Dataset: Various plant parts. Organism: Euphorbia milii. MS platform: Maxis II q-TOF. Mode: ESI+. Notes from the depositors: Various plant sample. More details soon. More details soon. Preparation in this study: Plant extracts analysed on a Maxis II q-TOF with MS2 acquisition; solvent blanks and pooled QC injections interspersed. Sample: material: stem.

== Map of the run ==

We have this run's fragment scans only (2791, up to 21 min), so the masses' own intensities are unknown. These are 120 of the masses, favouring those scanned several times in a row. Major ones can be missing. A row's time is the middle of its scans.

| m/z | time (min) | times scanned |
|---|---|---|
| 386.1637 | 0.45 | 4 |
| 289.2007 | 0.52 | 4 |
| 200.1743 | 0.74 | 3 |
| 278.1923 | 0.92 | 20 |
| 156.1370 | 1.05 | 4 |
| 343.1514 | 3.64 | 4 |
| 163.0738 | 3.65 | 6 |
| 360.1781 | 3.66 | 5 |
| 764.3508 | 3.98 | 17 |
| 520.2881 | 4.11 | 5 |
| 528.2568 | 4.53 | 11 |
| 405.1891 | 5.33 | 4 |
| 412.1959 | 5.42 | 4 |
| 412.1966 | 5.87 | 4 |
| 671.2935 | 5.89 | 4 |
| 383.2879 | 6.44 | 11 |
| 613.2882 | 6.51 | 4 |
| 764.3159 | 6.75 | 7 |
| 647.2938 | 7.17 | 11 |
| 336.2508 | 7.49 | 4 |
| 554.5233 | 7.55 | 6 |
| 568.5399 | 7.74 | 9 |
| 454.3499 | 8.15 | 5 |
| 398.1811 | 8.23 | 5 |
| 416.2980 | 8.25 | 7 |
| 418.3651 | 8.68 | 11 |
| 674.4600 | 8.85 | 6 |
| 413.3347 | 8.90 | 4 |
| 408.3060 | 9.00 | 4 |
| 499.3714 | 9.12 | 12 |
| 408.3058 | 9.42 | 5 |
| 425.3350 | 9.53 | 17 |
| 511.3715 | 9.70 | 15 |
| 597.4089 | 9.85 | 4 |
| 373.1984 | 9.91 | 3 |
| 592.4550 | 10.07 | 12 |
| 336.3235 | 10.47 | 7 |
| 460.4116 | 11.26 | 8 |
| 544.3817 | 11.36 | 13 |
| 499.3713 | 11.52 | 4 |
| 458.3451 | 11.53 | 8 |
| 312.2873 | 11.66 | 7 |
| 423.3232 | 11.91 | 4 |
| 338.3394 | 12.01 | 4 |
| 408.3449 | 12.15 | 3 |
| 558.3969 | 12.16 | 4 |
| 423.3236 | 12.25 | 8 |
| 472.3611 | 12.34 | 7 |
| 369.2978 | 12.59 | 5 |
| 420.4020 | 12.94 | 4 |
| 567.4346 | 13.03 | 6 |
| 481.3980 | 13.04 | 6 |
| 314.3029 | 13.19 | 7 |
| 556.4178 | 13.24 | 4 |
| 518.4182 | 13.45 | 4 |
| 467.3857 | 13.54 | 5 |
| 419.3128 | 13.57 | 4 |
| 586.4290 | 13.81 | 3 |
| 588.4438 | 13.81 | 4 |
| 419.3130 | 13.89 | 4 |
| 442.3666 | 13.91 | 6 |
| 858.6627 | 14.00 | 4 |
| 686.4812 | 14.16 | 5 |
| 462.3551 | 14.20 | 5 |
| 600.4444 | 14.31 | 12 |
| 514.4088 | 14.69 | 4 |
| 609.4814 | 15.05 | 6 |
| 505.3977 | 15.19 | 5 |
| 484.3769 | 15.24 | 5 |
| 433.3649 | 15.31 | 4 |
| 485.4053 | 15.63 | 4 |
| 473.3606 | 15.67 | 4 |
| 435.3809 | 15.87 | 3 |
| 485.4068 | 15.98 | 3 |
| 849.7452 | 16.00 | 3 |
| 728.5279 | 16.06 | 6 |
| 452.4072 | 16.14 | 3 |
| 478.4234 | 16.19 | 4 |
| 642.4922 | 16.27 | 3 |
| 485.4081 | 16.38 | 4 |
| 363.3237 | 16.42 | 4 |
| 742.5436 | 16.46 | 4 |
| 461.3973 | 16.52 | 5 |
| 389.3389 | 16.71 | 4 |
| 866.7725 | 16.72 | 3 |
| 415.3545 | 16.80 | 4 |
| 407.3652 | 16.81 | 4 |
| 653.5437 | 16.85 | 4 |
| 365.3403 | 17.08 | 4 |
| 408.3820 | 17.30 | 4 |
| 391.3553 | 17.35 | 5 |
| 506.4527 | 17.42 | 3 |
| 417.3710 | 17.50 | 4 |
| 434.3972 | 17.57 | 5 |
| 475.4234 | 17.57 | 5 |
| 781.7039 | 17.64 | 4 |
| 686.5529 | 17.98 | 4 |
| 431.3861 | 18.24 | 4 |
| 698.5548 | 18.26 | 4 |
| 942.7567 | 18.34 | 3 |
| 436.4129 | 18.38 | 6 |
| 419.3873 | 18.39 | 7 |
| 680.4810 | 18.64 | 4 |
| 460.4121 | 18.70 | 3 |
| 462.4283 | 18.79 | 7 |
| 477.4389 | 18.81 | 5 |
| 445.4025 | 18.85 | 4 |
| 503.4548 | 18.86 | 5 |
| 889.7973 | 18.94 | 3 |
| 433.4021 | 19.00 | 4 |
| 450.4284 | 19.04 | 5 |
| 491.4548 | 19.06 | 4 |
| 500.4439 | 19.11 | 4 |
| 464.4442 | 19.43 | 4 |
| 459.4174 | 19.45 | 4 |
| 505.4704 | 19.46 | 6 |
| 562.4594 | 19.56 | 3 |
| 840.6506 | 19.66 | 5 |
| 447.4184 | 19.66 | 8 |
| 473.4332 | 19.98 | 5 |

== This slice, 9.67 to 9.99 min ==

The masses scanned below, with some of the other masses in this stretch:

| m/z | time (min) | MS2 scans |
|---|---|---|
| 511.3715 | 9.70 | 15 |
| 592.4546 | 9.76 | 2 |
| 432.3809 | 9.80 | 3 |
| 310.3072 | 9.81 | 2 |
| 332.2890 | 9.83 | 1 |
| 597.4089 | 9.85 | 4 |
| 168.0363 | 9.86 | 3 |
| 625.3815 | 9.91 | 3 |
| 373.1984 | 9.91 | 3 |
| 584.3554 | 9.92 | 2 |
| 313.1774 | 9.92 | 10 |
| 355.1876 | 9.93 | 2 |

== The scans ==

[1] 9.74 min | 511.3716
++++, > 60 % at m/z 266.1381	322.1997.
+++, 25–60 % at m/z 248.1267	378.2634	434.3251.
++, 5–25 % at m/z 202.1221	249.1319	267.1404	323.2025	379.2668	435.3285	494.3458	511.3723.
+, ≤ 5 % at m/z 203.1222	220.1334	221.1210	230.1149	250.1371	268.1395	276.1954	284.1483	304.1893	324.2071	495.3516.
Tentative composition C28H51N2O6+.
Peaks:
- m/z 202.1221 C13H16NO+
- m/z 248.1267 C14H18NO3+
- m/z 266.1381 C14H20NO4+
- m/z 322.1997 C18H28NO4+ (C10H23NO2 lost)
- m/z 378.2634 C22H36NO4+ (C6H15NO2 lost)
- m/z 434.3251 C26H44NO4+ (C2H7NO2 lost)
- m/z 494.3458 C28H48NO6+ (NH3 lost)
- m/z 511.3723 C28H51N2O6+ precursor

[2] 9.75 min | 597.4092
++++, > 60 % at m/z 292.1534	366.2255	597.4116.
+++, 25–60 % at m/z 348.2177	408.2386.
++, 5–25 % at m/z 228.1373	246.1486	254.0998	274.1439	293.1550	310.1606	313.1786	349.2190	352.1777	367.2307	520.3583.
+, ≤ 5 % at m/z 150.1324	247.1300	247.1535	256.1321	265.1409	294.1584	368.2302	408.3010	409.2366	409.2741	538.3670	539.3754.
Tentative composition C35H58NaO6+. This ion alone may not settle the call. Much of the strong signal is not assigned to this ion.

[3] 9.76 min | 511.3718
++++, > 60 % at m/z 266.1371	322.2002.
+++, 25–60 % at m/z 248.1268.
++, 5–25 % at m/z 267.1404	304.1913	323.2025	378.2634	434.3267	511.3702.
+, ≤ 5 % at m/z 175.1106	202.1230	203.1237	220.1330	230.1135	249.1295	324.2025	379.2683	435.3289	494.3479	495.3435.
Tentative composition C28H51N2O6+.
Peaks:
- m/z 202.1230 C13H16NO+
- m/z 248.1268 C14H18NO3+
- m/z 266.1371 C14H20NO4+
- m/z 322.2002 C18H28NO4+ (C10H23NO2 lost)
- m/z 378.2634 C22H36NO4+ (C6H15NO2 lost)
- m/z 434.3267 C26H44NO4+ (C2H7NO2 lost)
- m/z 511.3702 C28H51N2O6+ precursor

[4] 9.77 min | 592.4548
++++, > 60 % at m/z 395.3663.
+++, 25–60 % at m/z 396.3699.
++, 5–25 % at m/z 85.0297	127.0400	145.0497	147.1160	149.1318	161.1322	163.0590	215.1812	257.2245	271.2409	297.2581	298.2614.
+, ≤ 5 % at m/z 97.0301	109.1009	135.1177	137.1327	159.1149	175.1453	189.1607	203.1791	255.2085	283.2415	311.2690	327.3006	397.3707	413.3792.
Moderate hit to Stigmasterol glucoside, CCC(C=CC(C)C1CCC2C3CC=C4CC(OC5OC(CO)C(O)C(O)C5O)CCC4(C)C3CCC12C)C(C)C; C35H58O6 as [M+NH4]+. The formula is firmer than the structure.
Peaks:
- m/z 109.1009 C8H13+
- m/z 135.1177 C10H15+
- m/z 137.1327 C10H17+
- m/z 147.1160 C11H15+
- m/z 149.1318 C11H17+
- m/z 159.1149 C12H15+
- m/z 161.1322 C12H17+
- m/z 203.1791 C15H23+
- m/z 215.1812 C16H23+
- m/z 255.2085 C19H27+
- m/z 257.2245 C19H29+
- m/z 283.2415 C21H31+
- m/z 297.2581 C22H33+
- m/z 395.3663 C29H47+ (C6H15NO6 lost)

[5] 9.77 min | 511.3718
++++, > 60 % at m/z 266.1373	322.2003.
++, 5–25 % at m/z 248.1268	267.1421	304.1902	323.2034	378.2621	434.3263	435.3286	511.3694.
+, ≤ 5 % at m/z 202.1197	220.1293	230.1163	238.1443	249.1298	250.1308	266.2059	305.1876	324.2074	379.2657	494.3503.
Tentative composition C28H51N2O6+.
Peaks:
- m/z 248.1268 C14H18NO3+
- m/z 266.1373 C14H20NO4+
- m/z 322.2003 C18H28NO4+ (C10H23NO2 lost)
- m/z 378.2621 C22H36NO4+ (C6H15NO2 lost)
- m/z 434.3263 C26H44NO4+ (C2H7NO2 lost)
- m/z 511.3694 C28H51N2O6+ precursor

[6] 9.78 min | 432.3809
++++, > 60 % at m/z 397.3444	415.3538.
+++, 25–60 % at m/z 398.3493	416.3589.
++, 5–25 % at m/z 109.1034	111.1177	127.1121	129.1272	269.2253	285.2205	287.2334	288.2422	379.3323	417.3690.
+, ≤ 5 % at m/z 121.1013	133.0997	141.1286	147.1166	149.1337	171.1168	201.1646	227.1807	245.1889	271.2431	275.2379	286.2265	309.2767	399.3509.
C28H50NO2+; most likely C28H46O2 as [M+NH4]+. No structure assigned. Likely class: Steroids and steroid derivatives.
Peaks:
- m/z 111.1177 C8H15+
- m/z 121.1013 C9H13+
- m/z 127.1121 C8H15O+
- m/z 129.1272 C8H17O+
- m/z 147.1166 C11H15+
- m/z 149.1337 C11H17+
- m/z 245.1889 C17H25O+ (C11H25NO lost)
- m/z 287.2334 C20H31O+ (C8H19NO lost)
- m/z 309.2767 C20H37O2+ (C8H13N lost)
- m/z 379.3323 C28H43+ (2 H2O + NH3 lost)
- m/z 397.3444 C28H45O+ (H2O + NH3 lost)
- m/z 415.3538 C28H47O2+ (NH3 lost)

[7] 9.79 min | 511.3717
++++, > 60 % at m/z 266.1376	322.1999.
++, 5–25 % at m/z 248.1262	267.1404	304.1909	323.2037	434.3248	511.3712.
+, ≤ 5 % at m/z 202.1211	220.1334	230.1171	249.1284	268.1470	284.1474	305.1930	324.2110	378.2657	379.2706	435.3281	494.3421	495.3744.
Tentative composition C28H51N2O6+.
Peaks:
- m/z 248.1262 C14H18NO3+
- m/z 266.1376 C14H20NO4+
- m/z 322.1999 C18H28NO4+ (C10H23NO2 lost)
- m/z 434.3248 C26H44NO4+ (C2H7NO2 lost)
- m/z 511.3712 C28H51N2O6+ precursor

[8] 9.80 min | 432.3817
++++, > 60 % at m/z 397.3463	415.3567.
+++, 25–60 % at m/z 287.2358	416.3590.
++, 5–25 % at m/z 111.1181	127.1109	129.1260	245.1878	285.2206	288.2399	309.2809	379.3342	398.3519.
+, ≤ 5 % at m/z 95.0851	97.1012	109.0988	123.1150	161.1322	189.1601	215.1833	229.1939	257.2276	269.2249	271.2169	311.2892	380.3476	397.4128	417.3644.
C28H50NO2+; most likely C28H46O2 as [M+NH4]+. No structure assigned. Likely class: Steroids and steroid derivatives.
Peaks:
- m/z 95.0851 C7H11+
- m/z 111.1181 C8H15+
- m/z 127.1109 C8H15O+
- m/z 129.1260 C8H17O+
- m/z 161.1322 C12H17+
- m/z 245.1878 C17H25O+ (C11H25NO lost)
- m/z 287.2358 C20H31O+ (C8H19NO lost)
- m/z 309.2809 C20H37O2+ (C8H13N lost)
- m/z 379.3342 C28H43+ (2 H2O + NH3 lost)
- m/z 397.3463 C28H45O+ (H2O + NH3 lost)
- m/z 415.3567 C28H47O2+ (NH3 lost)

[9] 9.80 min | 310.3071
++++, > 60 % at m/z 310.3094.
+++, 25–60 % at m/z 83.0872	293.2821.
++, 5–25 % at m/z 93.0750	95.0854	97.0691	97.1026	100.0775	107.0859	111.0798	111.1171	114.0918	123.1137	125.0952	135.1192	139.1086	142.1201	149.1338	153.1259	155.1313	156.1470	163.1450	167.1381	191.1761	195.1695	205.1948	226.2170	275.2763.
Tentatively the lipid FA 20:1 amide (C20H39NO, [M+H]+).
Peaks:
- m/z 83.0872 C6H11+
- m/z 95.0854 C7H11+
- m/z 97.1026 C7H13+
- m/z 107.0859 C8H11+
- m/z 111.0798 C7H11O+ (C13H29N lost)
- m/z 111.1171 C8H15+ (C12H25NO lost)
- m/z 114.0918 C6H12NO+ (C14H28 lost)
- m/z 125.0952 C8H13O+ (C12H27N lost)
- m/z 149.1338 C11H17+
- m/z 153.1259 C10H17O+ (C10H23N lost)
- m/z 226.2170 C14H28NO+ (C6H12 lost)
- m/z 293.2821 C20H37O+ (NH3 lost)
- m/z 310.3094 C20H40NO+ precursor

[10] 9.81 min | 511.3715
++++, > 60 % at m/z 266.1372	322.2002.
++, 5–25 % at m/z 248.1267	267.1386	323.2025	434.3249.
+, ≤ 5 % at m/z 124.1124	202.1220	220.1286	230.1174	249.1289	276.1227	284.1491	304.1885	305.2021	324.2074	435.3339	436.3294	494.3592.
Tentative composition C28H51N2O6+.
Peaks:
- m/z 248.1267 C14H18NO3+
- m/z 266.1372 C14H20NO4+
- m/z 322.2002 C18H28NO4+ (C10H23NO2 lost)
- m/z 434.3249 C26H44NO4+ (C2H7NO2 lost)

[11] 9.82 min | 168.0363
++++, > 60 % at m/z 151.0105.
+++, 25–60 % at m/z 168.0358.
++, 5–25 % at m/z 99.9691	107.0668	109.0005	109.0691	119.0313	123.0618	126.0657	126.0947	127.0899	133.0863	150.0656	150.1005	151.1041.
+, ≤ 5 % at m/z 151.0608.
Precursor loses NH3 to 151.0105. Tentative formulas, best first: C4H7N3NaO3+ 0.08. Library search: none.

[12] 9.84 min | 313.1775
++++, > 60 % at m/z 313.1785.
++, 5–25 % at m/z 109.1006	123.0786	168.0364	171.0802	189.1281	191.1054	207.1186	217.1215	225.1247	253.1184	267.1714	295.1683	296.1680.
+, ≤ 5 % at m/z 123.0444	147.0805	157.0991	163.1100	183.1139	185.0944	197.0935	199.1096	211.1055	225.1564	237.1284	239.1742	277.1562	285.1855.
Tentative composition C20H25O3+.
Peaks:
- m/z 109.1006 C8H13+
- m/z 123.0444 C7H7O2+ (C13H18O lost)
- m/z 123.0786 C8H11O+ (C12H14O2 lost)
- m/z 147.0805 C10H11O+ (C10H14O2 lost)
- m/z 157.0991 C12H13+ (C8H12O3 lost)
- m/z 163.1100 C11H15O+ (C9H10O2 lost)
- m/z 171.0802 C12H11O+ (C8H14O2 lost)
- m/z 185.0944 C13H13O+ (C7H12O2 lost)
- m/z 189.1281 C13H17O+ (C7H8O2 lost)
- m/z 191.1054 C12H15O2+ (C8H10O lost)
- m/z 197.0935 C14H13O+ (C6H12O2 lost)
- m/z 199.1096 C14H15O+ (C6H10O2 lost)
- m/z 207.1186 C16H15+ (C4H10O3 lost)
- m/z 217.1215 C14H17O2+ (C6H8O lost)
- m/z 225.1247 C16H17O+ (C4H8O2 lost)
- m/z 237.1284 C17H17O+ (C3H8O2 lost)
- m/z 267.1714 C19H23O+ (CH2O2 lost)
- m/z 277.1562 C20H21O+ (2 H2O lost)
- m/z 285.1855 C19H25O2+ (CO lost)
- m/z 295.1683 C20H23O2+ (H2O lost)
- m/z 313.1785 C20H25O3+ precursor

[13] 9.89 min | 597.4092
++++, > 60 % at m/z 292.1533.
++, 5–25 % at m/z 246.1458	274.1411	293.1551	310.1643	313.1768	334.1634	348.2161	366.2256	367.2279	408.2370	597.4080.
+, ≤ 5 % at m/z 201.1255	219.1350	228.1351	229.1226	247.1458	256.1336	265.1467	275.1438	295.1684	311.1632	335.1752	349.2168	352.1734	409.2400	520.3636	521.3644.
Tentative composition C35H58NaO6+. This ion alone may not settle the call. Much of the strong signal is not assigned to this ion.

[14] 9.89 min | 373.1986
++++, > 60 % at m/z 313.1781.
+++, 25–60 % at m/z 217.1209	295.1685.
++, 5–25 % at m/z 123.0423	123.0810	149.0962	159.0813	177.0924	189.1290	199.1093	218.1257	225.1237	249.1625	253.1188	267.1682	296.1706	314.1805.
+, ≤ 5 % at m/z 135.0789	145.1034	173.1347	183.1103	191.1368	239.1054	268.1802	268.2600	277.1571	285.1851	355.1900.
Tentative composition C22H29O5+.
Peaks:
- m/z 123.0423 C7H7O2+
- m/z 123.0810 C8H11O+
- m/z 135.0789 C9H11O+
- m/z 149.0962 C10H13O+
- m/z 159.0813 C11H11O+
- m/z 177.0924 C11H13O2+ (C11H16O3 lost)
- m/z 189.1290 C13H17O+ (C9H12O4 lost)
- m/z 199.1093 C14H15O+ (C8H14O4 lost)
- m/z 217.1209 C14H17O2+ (C8H12O3 lost)
- m/z 249.1625 C19H21+ (C3H8O5 lost)
- m/z 253.1188 C17H17O2+ (C5H12O3 lost)
- m/z 295.1685 C20H23O2+ (C2H6O3 lost)
- m/z 313.1781 C20H25O3+ (C2H4O2 lost)
- m/z 355.1900 C22H27O4+ (H2O lost)

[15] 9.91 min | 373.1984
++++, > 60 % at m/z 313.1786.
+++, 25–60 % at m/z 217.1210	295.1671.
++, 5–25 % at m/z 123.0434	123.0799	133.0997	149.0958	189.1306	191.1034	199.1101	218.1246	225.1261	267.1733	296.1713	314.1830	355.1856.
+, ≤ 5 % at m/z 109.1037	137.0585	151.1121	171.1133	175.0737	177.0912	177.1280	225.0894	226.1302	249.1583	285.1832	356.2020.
Tentative composition C22H29O5+.
Peaks:
- m/z 123.0434 C7H7O2+
- m/z 123.0799 C8H11O+
- m/z 133.0997 C10H13+
- m/z 149.0958 C10H13O+
- m/z 175.0737 C11H11O2+ (C11H18O3 lost)
- m/z 177.0912 C11H13O2+ (C11H16O3 lost)
- m/z 177.1280 C12H17O+ (C10H12O4 lost)
- m/z 199.1101 C14H15O+ (C8H14O4 lost)
- m/z 217.1210 C14H17O2+ (C8H12O3 lost)
- m/z 225.0894 C15H13O2+ (C7H16O3 lost)
- m/z 225.1261 C16H17O+ (C6H12O4 lost)
- m/z 267.1733 C19H23O+ (C3H6O4 lost)
- m/z 285.1832 C19H25O2+ (C3H4O3 lost)
- m/z 295.1671 C20H23O2+ (C2H6O3 lost)
- m/z 313.1786 C20H25O3+ (C2H4O2 lost)
- m/z 355.1856 C22H27O4+ (H2O lost)

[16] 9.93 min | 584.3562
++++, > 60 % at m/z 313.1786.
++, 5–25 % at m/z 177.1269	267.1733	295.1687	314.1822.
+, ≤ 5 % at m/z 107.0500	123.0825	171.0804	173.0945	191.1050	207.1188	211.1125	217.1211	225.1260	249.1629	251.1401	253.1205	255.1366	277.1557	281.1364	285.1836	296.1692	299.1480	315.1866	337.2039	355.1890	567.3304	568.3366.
Composition C32H51NNaO7+; not identified further. This ion alone may not settle the call.
Peaks:
- m/z 177.1269 C12H17O+

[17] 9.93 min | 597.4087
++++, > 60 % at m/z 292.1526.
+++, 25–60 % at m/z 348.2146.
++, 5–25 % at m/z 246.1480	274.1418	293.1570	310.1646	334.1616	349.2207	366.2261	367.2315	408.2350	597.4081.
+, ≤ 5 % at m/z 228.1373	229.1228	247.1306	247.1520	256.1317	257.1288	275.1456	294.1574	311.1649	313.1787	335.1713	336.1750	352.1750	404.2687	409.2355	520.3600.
Tentative composition C35H58NaO6+. This ion alone may not settle the call. Much of the strong signal is not assigned to this ion.

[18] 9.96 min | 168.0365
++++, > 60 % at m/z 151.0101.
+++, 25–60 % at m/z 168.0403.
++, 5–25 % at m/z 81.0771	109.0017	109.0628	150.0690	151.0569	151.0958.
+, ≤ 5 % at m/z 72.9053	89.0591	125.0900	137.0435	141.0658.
Precursor loses NH3 to 151.0101. Tentative formulas, best first: C4H7N3NaO3+ 0.21. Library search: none.

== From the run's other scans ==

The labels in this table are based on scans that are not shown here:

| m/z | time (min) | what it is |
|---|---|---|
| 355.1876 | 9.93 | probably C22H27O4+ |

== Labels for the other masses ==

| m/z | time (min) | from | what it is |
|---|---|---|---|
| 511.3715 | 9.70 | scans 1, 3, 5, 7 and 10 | tentatively C28H51N2O6+ |
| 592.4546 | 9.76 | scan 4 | tentatively Stigmasterol glucoside or an isomer, C35H58O6 [M+NH4]+ |
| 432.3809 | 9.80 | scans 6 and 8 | probably C28H46O2 [M+NH4]+ |
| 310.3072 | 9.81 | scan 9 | tentatively FA 20:1 amide, C20H39NO [M+H]+ |
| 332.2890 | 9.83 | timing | probably [M+Na]+ of the molecule that gives 310.3072 (tentatively FA 20:1 amide) |
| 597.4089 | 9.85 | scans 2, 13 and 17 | tentatively C35H58NaO6+ (the spectrum may be mixed) |
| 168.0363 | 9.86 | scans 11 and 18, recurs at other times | unlabelled (perhaps background, or a peak's tail) |
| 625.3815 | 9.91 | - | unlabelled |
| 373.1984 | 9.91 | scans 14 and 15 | tentatively C22H29O5+ |
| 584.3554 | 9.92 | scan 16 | probably C32H51NNaO7+ |
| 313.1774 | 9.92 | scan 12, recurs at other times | tentatively C20H25O3+ (perhaps background, or a peak's tail) |

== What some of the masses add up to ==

- At 9.81 min, 2 masses probably come from one molecule, tentatively FA 20:1 amide (C20H39NO): 310.3072 [M+H]+ and 332.2890 [M+Na]+.